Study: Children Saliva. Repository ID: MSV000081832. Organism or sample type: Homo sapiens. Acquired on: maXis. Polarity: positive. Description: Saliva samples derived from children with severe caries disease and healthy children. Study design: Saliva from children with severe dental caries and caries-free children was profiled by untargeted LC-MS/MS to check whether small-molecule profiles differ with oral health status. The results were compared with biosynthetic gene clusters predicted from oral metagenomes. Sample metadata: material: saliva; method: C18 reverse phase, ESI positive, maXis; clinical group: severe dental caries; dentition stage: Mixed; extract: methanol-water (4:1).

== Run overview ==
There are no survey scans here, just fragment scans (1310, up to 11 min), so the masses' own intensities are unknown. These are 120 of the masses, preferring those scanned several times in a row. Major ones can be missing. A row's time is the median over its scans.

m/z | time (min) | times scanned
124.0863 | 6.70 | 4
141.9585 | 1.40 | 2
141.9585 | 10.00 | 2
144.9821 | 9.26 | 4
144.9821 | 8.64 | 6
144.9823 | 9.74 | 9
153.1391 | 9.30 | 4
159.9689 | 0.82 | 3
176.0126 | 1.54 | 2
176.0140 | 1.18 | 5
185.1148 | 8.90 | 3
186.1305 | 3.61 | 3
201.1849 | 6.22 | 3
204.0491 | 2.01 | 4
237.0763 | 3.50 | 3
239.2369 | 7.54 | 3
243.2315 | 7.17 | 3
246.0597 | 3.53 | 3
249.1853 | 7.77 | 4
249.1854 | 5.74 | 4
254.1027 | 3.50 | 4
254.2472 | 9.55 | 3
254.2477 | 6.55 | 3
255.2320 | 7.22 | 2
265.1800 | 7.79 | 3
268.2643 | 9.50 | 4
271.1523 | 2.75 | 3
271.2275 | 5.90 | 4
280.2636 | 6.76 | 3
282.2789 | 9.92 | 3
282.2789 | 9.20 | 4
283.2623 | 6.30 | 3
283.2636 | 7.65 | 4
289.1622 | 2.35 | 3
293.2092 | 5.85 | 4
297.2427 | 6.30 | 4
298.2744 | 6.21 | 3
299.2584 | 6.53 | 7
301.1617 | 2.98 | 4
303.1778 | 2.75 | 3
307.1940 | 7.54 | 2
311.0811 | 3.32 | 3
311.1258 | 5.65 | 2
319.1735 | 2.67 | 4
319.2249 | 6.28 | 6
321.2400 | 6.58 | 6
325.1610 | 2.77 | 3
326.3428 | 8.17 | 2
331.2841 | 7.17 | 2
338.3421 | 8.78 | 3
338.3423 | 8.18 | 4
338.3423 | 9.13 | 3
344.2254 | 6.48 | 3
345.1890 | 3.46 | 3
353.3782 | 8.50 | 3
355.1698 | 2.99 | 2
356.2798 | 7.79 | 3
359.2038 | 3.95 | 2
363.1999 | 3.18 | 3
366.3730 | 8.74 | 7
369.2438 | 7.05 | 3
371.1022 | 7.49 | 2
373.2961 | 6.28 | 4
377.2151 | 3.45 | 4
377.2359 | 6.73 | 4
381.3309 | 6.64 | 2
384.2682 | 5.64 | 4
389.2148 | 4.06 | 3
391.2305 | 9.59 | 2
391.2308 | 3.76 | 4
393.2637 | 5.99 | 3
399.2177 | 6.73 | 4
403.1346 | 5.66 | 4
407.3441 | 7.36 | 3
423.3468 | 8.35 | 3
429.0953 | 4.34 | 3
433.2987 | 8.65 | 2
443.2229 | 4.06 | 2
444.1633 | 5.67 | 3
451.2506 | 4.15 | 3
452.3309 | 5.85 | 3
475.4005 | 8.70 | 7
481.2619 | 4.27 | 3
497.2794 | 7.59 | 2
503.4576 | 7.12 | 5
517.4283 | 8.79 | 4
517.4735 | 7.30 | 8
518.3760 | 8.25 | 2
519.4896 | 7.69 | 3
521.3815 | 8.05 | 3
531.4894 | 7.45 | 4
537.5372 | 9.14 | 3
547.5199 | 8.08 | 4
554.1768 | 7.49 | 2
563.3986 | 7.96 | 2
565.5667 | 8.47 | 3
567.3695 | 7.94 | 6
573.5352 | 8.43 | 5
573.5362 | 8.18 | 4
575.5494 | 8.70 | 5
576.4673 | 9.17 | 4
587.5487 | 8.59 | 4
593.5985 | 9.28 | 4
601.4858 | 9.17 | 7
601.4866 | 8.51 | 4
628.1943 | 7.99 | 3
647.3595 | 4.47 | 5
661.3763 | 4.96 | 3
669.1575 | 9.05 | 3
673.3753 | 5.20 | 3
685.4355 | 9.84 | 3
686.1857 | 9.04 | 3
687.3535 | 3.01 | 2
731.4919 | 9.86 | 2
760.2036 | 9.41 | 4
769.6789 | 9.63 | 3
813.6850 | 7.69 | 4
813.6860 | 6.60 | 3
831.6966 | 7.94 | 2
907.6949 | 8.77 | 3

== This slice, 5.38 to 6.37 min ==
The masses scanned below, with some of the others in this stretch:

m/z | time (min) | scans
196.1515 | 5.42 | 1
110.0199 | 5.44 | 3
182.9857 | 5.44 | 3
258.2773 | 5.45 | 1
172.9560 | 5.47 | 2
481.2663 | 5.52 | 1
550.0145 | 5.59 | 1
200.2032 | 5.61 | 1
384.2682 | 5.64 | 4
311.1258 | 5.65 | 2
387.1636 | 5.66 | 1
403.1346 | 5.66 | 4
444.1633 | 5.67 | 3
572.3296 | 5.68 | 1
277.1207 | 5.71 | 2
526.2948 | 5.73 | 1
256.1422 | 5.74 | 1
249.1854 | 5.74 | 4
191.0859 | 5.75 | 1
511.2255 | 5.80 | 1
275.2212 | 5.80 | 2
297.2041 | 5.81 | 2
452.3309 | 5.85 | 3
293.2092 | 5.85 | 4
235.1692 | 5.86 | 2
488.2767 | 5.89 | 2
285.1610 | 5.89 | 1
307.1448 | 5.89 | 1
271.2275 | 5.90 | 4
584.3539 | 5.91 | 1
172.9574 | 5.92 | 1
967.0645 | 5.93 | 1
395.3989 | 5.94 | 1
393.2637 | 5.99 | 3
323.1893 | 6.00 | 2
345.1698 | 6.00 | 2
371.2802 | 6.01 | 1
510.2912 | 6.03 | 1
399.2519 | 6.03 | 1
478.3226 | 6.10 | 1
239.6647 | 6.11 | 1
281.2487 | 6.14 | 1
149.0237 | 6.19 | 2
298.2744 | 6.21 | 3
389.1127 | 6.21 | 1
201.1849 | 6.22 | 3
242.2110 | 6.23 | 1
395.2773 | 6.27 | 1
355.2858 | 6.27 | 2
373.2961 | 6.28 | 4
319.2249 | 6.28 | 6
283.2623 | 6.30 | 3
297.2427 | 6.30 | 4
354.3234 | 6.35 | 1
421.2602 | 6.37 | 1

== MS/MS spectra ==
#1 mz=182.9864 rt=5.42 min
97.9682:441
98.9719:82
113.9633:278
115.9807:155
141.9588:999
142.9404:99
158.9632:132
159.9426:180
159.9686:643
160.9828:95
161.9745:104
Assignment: Likely inorganic or metal-containing ion.

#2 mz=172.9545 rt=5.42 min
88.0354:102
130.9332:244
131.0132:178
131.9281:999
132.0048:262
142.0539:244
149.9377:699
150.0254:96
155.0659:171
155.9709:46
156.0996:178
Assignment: Likely inorganic or metal-containing ion. A better scan would help confirm this.

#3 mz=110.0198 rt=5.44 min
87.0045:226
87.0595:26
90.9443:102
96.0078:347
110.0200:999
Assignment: Likely inorganic or metal-containing ion. A better scan would help confirm this.

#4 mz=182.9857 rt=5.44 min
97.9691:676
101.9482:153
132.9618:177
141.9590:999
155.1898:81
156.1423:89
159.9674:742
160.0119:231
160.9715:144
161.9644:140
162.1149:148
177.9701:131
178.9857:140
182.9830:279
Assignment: Likely iron adduct ion: FeC5H7N2O2+.

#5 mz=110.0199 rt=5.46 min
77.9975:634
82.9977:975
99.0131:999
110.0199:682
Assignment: Likely inorganic or metal-containing ion. A better scan would help confirm this.

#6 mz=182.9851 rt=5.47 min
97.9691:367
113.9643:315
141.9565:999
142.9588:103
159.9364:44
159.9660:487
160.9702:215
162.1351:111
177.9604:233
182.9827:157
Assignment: Likely inorganic or metal-containing ion.

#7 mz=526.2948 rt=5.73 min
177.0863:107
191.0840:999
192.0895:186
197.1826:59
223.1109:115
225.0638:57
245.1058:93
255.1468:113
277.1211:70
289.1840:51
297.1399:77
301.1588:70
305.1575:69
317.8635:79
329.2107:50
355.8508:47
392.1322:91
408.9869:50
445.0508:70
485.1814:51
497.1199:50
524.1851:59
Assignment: Best ion formula, uncertain: C34H40NO4+. This ion alone may not settle the call.

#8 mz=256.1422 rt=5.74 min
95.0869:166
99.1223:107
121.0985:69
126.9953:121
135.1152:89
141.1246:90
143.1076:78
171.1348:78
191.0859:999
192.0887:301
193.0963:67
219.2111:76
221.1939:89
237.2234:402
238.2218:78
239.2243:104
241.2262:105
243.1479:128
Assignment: Best ion formula, uncertain: C17H19O2+. The selected precursor is its M+1 isotope peak.

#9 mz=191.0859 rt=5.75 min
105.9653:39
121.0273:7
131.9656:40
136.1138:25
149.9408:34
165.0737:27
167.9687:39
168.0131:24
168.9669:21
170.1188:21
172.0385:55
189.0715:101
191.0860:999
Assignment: Ion formula C15H11+; adduct and structure open. A better scan would help confirm this.

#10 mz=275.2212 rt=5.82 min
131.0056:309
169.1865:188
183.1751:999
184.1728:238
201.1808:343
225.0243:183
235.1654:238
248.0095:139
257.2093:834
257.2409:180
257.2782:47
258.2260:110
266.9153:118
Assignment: Tentatively the lipid MG 12:0 (C15H30O4, [M+H]+).

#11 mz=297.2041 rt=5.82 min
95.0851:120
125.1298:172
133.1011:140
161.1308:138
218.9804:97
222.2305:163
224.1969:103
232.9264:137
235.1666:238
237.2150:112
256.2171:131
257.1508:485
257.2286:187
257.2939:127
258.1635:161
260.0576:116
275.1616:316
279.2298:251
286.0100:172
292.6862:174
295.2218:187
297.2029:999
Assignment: Elutes with scan 10, and together they fit one molecule, C15H30O4, as [M+H]+ there and [M+Na]+ here. That would make the ion C15H30NaO4+.

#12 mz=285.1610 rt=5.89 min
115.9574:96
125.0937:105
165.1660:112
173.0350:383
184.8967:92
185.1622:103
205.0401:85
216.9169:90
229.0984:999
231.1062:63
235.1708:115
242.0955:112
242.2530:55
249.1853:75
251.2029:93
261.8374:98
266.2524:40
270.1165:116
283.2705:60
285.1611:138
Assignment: Best ion formula, uncertain: C15H26O3P+. A better scan would help confirm this.
Fragment ions:
  173.0350: C7H10O3P+
  229.0984: C11H18O3P+
  285.1611: precursor

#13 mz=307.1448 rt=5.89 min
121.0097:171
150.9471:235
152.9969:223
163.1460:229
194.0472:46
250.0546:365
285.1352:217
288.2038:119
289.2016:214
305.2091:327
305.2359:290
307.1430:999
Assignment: Best ion formula, uncertain: C15H25NaO3P+. This ion alone may not settle the call. Much of the strong signal is not assigned to this ion.

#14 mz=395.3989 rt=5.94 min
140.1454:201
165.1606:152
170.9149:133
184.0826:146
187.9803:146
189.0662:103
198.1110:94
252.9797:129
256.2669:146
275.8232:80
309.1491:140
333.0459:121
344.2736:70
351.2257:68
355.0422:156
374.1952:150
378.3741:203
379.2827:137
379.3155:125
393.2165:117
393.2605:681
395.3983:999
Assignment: Best ion formula, uncertain: C25H51N2O+. A better scan would help confirm this. Much of the strong signal is not assigned to this ion.

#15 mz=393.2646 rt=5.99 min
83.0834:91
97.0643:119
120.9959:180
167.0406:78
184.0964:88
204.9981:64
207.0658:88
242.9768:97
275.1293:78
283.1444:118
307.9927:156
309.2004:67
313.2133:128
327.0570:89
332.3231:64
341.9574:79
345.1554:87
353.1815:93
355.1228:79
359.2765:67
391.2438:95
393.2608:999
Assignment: Best ion formula, uncertain: C21H38NaO5+. This ion alone may not settle the call.

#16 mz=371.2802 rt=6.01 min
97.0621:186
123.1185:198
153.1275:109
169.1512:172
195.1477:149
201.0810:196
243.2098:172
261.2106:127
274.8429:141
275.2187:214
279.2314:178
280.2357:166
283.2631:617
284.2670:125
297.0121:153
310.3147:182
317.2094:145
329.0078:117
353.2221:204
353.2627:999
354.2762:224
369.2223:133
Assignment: Best ion formula, uncertain: C21H39O5+. Much of the strong signal is not assigned to this ion.

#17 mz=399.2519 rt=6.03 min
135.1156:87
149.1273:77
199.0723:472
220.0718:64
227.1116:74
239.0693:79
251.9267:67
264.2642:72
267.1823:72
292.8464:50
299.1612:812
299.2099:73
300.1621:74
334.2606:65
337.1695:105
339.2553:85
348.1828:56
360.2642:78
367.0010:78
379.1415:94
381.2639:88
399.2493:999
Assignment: Tentatively Tri(butoxyethyl)phosphate, CCCCOCCOP(=O)(OCCOCCCC)OCCOCCCC or a related isomer (C18H39O7P, [M+H]+). Likely class: Organic phosphoric acids and derivatives.
Ranked candidates for C18H39O7P [M+H]+:
  Tri(butoxyethyl)phosphate, CCCCOCCOP(=O)(OCCOCCCC)OCCOCCCC: 62%
  tris[1-(2-methylpropoxy)ethyl] phosphate, CC(C)COC(C)OP(=O)(OC(C)OCC(C)C)OC(C)OCC(C)C: 10%
  tris(1-propoxypropyl) phosphate, CCCOC(CC)OP(=O)(OC(CC)OCCC)OC(CC)OCCC: 6%
  none of these: 22%
Fragment ions:
  199.0723: C6H16O5P+
  299.1612: C12H28O6P+
  399.2493: precursor

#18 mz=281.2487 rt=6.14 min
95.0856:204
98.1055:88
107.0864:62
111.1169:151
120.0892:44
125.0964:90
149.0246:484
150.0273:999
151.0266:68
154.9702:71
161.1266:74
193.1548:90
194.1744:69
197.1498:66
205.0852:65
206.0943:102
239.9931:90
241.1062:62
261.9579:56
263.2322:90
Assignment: Best ion formula, uncertain: C18H33O2+. A better scan would help confirm this. Much of the strong signal is not assigned to this ion.

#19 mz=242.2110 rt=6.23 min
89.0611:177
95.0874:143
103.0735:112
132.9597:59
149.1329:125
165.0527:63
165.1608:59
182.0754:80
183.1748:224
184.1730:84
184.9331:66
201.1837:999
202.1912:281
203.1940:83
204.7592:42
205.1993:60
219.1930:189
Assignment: Best ion formula, uncertain: C14H28NO2+. A better scan would help confirm this.
Fragment ions:
  149.1329: C11H17+
  183.1748: C12H23O+
  201.1837: C12H25O2+

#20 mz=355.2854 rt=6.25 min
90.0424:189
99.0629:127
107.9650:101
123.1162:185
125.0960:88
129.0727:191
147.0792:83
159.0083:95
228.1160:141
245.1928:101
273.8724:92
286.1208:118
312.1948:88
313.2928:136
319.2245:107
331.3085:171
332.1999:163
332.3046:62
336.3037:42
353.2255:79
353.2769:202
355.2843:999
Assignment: Best ion formula, uncertain: C21H39O4+. A better scan would help confirm this.

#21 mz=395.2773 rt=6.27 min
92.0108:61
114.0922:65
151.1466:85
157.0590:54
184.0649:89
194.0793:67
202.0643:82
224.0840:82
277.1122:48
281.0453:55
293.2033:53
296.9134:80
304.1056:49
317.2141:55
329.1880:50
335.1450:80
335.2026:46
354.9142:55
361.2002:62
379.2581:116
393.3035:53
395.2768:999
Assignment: Ion formula C21H40NaO5+; adduct and structure open. This ion alone may not settle the call.

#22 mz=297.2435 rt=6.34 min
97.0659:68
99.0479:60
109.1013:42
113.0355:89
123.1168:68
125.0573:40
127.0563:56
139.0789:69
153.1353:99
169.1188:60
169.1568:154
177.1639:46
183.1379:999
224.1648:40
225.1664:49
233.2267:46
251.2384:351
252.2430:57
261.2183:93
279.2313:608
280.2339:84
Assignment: Ion C18H33O3+, likely [M+H]+ of C18H32O3; structure open.
Fragment ions:
  109.1013: C8H13+
  123.1168: C9H15+
  177.1639: C13H21+
  183.1379: C11H19O2+
  233.2267: C17H29+
  251.2384: C17H31O+
  279.2313: C18H31O2+

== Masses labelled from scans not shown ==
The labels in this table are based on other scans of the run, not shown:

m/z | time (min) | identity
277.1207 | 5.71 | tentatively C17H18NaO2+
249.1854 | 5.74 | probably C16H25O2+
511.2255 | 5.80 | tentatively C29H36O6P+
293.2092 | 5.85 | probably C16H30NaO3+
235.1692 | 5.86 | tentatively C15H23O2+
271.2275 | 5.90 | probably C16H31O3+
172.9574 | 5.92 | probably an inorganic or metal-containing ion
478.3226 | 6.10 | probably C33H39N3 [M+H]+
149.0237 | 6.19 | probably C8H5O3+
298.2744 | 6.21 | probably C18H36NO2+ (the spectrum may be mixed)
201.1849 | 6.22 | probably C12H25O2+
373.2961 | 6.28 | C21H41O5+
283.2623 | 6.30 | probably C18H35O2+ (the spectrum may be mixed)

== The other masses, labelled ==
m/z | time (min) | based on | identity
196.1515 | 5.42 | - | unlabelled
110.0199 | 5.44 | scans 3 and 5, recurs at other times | probably an inorganic or metal-containing ion (perhaps background, or a peak's tail)
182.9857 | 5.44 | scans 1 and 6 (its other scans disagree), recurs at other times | probably an inorganic or metal-containing ion (perhaps background, or a peak's tail)
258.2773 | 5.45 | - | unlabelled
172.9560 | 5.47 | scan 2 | probably an inorganic or metal-containing ion
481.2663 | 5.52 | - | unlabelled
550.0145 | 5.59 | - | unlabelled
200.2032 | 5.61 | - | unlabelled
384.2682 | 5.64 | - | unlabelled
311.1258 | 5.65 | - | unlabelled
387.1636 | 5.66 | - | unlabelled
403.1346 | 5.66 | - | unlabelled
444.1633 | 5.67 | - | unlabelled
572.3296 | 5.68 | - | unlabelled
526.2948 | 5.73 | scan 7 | tentatively C34H40NO4+
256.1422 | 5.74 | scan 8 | perhaps an isotope peak of C17H19O2+
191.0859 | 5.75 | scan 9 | probably C15H11+
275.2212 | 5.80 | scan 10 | tentatively MG 12:0, C15H30O4 [M+H]+
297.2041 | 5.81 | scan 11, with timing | probably [M+Na]+ of the molecule that gives 275.2212 (tentatively MG 12:0)
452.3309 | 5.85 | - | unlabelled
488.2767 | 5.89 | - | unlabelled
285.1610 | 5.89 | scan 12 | tentatively C15H26O3P+
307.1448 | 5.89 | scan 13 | tentatively C15H25NaO3P+ (the spectrum may be mixed)
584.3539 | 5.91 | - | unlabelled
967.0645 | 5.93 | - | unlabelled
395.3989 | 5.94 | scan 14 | tentatively C25H51N2O+ (the spectrum may be mixed)
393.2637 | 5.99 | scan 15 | tentatively C21H38NaO5+
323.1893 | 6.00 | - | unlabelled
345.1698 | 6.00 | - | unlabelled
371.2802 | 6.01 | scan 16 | tentatively C21H39O5+ (the spectrum may be mixed)
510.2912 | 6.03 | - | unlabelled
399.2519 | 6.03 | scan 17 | tentatively Tri(butoxyethyl)phosphate or an isomer, C18H39O7P [M+H]+, usually a lab contaminant
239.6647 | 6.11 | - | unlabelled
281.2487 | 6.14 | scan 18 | tentatively C18H33O2+ (the spectrum may be mixed)
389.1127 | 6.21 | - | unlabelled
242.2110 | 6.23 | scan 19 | tentatively C14H28NO2+
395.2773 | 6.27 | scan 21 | probably C21H40NaO5+
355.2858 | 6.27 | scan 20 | tentatively C21H39O4+
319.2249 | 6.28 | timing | probably [M+Na]+ of the molecule that gives 297.2427 (C18H32O3)
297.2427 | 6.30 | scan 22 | probably C18H32O3 [M+H]+
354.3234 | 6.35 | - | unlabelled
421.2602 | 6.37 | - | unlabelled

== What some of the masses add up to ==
- At 5.80 min, 2 masses probably come from one molecule, tentatively MG 12:0 (C15H30O4): 275.2212 [M+H]+ and 297.2041 [M+Na]+.
- At 6.30 min, 2 masses probably come from one molecule, C18H32O3: 297.2427 [M+H]+ and 319.2249 [M+Na]+.